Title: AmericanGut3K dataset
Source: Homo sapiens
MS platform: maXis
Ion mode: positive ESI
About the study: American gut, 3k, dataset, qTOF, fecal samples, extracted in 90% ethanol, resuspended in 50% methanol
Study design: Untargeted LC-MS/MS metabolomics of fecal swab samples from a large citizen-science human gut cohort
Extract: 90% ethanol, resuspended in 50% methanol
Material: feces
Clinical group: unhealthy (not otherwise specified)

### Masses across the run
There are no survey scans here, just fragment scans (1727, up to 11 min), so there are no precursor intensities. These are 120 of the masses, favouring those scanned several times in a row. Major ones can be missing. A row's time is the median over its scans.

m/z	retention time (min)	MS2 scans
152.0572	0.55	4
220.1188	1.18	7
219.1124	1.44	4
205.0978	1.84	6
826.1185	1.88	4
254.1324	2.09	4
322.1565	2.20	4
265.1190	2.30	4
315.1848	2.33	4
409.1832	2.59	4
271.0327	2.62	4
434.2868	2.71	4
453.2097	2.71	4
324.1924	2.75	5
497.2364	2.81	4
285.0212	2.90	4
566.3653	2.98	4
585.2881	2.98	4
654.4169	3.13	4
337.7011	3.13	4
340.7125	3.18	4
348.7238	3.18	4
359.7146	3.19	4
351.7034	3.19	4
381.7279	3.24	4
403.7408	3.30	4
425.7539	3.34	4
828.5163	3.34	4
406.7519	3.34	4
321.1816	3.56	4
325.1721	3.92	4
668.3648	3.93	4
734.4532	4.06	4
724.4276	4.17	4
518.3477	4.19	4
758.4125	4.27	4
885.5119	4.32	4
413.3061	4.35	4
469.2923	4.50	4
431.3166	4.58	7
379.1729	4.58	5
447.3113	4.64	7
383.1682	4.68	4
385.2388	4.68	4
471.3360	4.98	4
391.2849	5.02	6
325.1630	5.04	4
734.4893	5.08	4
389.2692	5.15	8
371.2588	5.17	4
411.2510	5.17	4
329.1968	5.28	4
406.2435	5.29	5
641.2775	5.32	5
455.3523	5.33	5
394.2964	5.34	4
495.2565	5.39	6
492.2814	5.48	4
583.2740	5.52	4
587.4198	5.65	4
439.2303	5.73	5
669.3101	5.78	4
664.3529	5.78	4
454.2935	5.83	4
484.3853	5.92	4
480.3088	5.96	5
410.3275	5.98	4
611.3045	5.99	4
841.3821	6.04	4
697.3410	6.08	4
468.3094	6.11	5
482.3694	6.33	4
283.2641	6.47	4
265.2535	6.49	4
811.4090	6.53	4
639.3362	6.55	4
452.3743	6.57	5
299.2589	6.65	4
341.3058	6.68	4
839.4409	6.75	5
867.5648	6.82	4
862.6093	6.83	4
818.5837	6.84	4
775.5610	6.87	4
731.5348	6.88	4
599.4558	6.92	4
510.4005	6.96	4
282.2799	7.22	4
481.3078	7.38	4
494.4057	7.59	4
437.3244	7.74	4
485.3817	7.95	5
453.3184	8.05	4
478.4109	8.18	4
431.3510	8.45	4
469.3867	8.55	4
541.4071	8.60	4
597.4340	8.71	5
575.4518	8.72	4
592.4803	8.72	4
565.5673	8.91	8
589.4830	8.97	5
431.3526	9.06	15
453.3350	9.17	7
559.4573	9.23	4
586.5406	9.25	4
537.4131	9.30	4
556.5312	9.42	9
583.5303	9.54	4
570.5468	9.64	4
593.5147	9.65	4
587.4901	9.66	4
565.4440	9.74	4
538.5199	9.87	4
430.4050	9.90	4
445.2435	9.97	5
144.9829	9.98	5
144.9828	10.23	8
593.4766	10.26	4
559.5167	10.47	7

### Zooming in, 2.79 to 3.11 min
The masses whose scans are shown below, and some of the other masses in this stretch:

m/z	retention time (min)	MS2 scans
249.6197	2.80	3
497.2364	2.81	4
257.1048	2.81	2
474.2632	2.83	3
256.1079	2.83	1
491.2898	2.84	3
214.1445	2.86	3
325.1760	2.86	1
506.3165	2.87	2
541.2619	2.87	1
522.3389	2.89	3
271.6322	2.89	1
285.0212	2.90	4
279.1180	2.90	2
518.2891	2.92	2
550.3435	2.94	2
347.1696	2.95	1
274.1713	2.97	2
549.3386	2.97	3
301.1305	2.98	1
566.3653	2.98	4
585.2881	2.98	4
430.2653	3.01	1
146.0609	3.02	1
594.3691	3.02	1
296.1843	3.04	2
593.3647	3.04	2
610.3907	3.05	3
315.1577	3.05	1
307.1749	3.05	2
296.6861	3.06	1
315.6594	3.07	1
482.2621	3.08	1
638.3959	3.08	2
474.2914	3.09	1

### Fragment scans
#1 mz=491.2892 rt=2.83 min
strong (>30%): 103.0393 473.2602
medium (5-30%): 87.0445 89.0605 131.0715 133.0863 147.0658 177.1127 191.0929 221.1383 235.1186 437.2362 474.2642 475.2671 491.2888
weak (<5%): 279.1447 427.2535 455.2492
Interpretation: Tentative composition C28H44O5P+. This spectrum alone may not be enough to confirm it.

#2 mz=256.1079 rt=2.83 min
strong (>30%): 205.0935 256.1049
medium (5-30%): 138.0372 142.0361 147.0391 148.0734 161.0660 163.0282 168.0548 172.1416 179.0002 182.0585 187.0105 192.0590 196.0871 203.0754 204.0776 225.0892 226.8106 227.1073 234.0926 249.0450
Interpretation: Precursor loses C2H4O2 to 196.0871. Low-mass fragments fit 168.0548 C10H6N3+.

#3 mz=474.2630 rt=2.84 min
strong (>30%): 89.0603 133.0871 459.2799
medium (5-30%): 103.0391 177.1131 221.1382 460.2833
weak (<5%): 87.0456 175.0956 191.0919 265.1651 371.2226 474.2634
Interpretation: Low-mass fragments fit 103.0391 C4H7O3+, 89.0603 C4H9O2+. Commonly read as 89.0603 (polyethylene glycol unit), though other structures fit.

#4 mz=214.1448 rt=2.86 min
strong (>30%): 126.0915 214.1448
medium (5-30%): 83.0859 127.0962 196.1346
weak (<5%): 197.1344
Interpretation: C11H20NO3+; most likely C11H19NO3 as [M+H]+. No structure assigned. This scan alone may not settle the call. (p = 0.86).
Fragment ions: 83.0859: C6H11+; 126.0915: C7H12NO+ loss of C4H8O2; 214.1448: C11H20NO3+ (precursor)

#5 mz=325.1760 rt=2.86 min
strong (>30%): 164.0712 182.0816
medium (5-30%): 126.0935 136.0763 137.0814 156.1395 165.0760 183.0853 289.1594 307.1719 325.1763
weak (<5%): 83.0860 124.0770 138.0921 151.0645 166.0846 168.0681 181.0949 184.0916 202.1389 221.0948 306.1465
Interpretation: Tentative composition C16H25N2O5+. This ion alone may not settle the call. (p = 0.58).
Fragment ions: 136.0763: C8H10NO+; 164.0712: C9H10NO2+; 182.0816: C9H12NO3+; 325.1763: C16H25N2O5+ (precursor)

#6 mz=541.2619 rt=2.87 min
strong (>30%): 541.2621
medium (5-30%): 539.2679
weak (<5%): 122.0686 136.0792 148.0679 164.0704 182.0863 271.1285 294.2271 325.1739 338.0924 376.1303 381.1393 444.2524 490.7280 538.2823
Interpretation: Tentative composition C22H46KO12+. This scan alone may not settle the call.

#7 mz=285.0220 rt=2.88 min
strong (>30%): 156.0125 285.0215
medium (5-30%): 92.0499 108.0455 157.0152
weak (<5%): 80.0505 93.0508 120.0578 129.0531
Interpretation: [M+H]+ of C10H9ClN4O2S. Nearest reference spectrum Sulfachloropyridazine, Nc1ccc(S(=O)(=O)Nc2ccc(Cl)nn2)cc1; the fit is partial, so an isomer is as likely. The isomer Sulfaclozine (Nc1ccc(S(=O)(=O)Nc2cncc(Cl)n2)cc1) fits about as well.
Fragment ions: 92.0499: C6H6N+; 285.0215: C10H10ClN4O2S+ (precursor)

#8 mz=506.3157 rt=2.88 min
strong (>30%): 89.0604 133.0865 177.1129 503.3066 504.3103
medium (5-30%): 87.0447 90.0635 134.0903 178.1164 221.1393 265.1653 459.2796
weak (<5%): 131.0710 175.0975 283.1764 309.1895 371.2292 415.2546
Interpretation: Low-mass fragments fit 133.0865 C6H13O3+, 89.0604 C4H9O2+, 87.0447 C4H7O2+. Commonly read as 133.0865 (polyethylene glycol unit), 89.0604 (polyethylene glycol unit), though other structures fit.

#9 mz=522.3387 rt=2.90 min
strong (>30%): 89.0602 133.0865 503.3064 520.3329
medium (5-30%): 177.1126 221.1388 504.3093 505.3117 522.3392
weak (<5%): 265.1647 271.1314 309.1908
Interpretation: Low-mass fragments fit 133.0865 C6H13O3+, 89.0602 C4H9O2+. Commonly read as 133.0865 (polyethylene glycol unit), 89.0602 (polyethylene glycol unit), though other structures fit.

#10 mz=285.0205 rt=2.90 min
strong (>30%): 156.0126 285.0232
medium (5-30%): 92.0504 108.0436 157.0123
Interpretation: Likely Sulfachloropyridazine, Nc1ccc(S(=O)(=O)Nc2ccc(Cl)nn2)cc1 (C10H9ClN4O2S, [M+H]+).

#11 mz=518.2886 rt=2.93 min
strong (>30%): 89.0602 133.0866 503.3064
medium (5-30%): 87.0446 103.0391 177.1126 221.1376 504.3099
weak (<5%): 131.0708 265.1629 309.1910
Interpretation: Low-mass fragments fit 133.0866 C6H13O3+, 103.0391 C4H7O3+, 89.0602 C4H9O2+, 87.0446 C4H7O2+. Commonly read as 133.0866 (polyethylene glycol unit), 89.0602 (polyethylene glycol unit), though other structures fit.

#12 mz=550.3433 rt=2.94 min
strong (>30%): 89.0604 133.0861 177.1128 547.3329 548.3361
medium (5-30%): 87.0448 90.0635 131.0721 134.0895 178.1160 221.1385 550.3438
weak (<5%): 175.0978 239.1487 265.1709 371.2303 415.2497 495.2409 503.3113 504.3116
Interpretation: C23H52NO13+; most likely C23H48O13 as [M+NH4]+. No structure assigned. (p = 0.99).
Structure candidates for C23H48O13 [M+NH4]+, most likely first: OCCOCCOCCOCCOCCOCCOCCOCCOCCOCCOCCOCO (in silico) 0.06; OCCOCCOCCOCCOCCOCCOCCOCCOCCOCCOCC(O)CO (in silico) 0.05; not listed 0.89
Fragment ions: 87.0448: C4H7O2+; 89.0604: C4H9O2+; 133.0861: C6H13O3+; 177.1128: C8H17O4+; 221.1385: C10H21O5+; 550.3438: C23H52NO13+ (precursor)

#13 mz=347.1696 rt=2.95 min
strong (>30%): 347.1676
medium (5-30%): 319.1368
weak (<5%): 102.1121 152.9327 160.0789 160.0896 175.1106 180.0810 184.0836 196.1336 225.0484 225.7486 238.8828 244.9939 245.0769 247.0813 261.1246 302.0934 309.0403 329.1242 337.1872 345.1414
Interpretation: Tentative composition C16H27O8+. This scan alone may not settle the call.

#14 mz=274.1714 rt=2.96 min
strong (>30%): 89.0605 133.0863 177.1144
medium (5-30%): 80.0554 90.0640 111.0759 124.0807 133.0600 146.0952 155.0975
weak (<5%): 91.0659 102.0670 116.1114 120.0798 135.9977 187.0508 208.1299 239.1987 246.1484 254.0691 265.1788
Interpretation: Unassigned.

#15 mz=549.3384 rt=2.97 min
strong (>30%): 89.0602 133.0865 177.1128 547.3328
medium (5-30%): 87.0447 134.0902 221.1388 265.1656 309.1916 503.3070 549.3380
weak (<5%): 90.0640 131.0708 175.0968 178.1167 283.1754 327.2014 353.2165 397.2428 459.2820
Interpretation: Low-mass fragments fit 133.0865 C6H13O3+, 89.0602 C4H9O2+, 87.0447 C4H7O2+. Commonly read as 133.0865 (polyethylene glycol unit), 89.0602 (polyethylene glycol unit), though other structures fit.

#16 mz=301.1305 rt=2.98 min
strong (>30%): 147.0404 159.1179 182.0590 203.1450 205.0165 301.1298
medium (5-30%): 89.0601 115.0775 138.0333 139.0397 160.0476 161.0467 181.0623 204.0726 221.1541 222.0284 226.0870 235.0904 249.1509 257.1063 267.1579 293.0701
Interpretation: Low-mass fragments fit 139.0397 C7H7O3+, 89.0601 C4H9O2+. Commonly read as 89.0601 (polyethylene glycol unit), though other structures fit.

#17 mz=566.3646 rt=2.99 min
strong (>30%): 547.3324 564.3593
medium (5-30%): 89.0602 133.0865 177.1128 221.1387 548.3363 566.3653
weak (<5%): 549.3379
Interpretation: Low-mass fragments fit 133.0865 C6H13O3+, 89.0602 C4H9O2+. Commonly read as 133.0865 (polyethylene glycol unit), 89.0602 (polyethylene glycol unit), though other structures fit.

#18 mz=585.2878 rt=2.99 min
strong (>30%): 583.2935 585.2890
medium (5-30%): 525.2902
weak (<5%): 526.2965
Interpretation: Tentative composition C24H50KO13+. This scan alone may not settle the call.

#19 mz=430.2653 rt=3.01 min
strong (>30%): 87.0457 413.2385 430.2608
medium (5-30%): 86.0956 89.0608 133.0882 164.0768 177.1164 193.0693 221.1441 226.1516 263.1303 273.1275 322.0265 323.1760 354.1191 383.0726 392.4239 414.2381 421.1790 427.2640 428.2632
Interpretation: Ion formula C18H40NO10+; adduct and structure open. This scan alone may not settle the call.

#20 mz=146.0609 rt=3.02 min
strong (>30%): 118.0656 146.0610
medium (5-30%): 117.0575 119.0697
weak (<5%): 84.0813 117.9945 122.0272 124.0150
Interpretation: Ion formula C9H8NO+; adduct and structure open. (p = 1.00).
Fragment ions: 117.0575: C8H7N+•; 118.0656: C8H8N+ loss of CO; 146.0610: C9H8NO+ (precursor)

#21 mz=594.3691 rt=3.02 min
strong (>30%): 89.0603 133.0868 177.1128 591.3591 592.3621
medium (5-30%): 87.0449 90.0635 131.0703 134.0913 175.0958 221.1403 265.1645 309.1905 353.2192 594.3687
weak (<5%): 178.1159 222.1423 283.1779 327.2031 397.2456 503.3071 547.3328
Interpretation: C25H56NO14+; most likely C25H52O14 as [M+NH4]+. No structure assigned.

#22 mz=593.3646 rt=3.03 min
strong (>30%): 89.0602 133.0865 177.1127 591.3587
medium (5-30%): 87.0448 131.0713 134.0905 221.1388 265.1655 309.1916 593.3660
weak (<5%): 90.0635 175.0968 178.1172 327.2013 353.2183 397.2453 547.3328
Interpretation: Low-mass fragments fit 133.0865 C6H13O3+, 89.0602 C4H9O2+, 87.0448 C4H7O2+. Commonly read as 133.0865 (polyethylene glycol unit), 89.0602 (polyethylene glycol unit), though other structures fit.

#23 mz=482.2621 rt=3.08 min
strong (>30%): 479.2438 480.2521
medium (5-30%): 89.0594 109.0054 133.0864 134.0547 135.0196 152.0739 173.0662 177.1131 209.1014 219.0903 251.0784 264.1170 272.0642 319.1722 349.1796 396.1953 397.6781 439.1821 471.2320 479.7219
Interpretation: Low-mass fragments fit 133.0864 C6H13O3+, 89.0594 C4H9O2+. Commonly read as 89.0594 (polyethylene glycol unit), though other structures fit.

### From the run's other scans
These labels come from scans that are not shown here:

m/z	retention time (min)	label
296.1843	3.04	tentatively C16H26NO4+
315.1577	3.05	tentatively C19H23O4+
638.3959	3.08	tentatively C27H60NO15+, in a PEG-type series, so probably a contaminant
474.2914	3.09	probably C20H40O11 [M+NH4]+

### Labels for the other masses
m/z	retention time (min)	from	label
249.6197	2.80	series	probably an ethoxylated polymer, one of a series 44.026 Da apart in neutral mass
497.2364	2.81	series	probably an ethoxylated polymer, one of a series 44.026 Da apart in neutral mass
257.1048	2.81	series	probably an ethoxylated polymer, one of a series 44.026 Da apart in neutral mass
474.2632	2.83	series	probably an ethoxylated polymer, one of a series 44.026 Da apart in neutral mass
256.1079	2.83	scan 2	no label
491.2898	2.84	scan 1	tentatively C28H44O5P+, in a PEG-type series, so probably a contaminant
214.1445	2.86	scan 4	probably C11H19NO3 [M+H]+
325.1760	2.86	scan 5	tentatively C16H25N2O5+
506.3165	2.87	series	probably an ethoxylated polymer, one of a series 44.026 Da apart in neutral mass
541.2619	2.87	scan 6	tentatively C22H46KO12+, in a PEG-type series, so probably a contaminant
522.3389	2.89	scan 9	no label
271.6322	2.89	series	probably an ethoxylated polymer, one of a series 44.026 Da apart in neutral mass
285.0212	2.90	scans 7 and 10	likely Sulfachloropyridazine, C10H9ClN4O2S [M+H]+, often an added standard
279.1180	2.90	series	probably an ethoxylated polymer, one of a series 44.026 Da apart in neutral mass
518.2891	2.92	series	probably an ethoxylated polymer, one of a series 44.026 Da apart in neutral mass
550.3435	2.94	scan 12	probably C23H48O13 [M+NH4]+, in a PEG-type series, so probably a contaminant
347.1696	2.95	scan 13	tentatively C16H27O8+
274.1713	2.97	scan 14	no label
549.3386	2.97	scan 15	no label
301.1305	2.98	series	probably an ethoxylated polymer, one of a series 44.026 Da apart in neutral mass
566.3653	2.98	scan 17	no label
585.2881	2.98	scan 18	tentatively C24H50KO13+, in a PEG-type series, so probably a contaminant
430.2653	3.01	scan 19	probably C18H40NO10+
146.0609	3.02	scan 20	C9H8NO+
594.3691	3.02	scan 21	probably C25H52O14 [M+NH4]+, in a PEG-type series, so probably a contaminant
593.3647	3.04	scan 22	no label
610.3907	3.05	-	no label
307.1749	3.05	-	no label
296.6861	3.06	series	probably an ethoxylated polymer, one of a series 44.026 Da apart in neutral mass
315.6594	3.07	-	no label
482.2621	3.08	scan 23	no label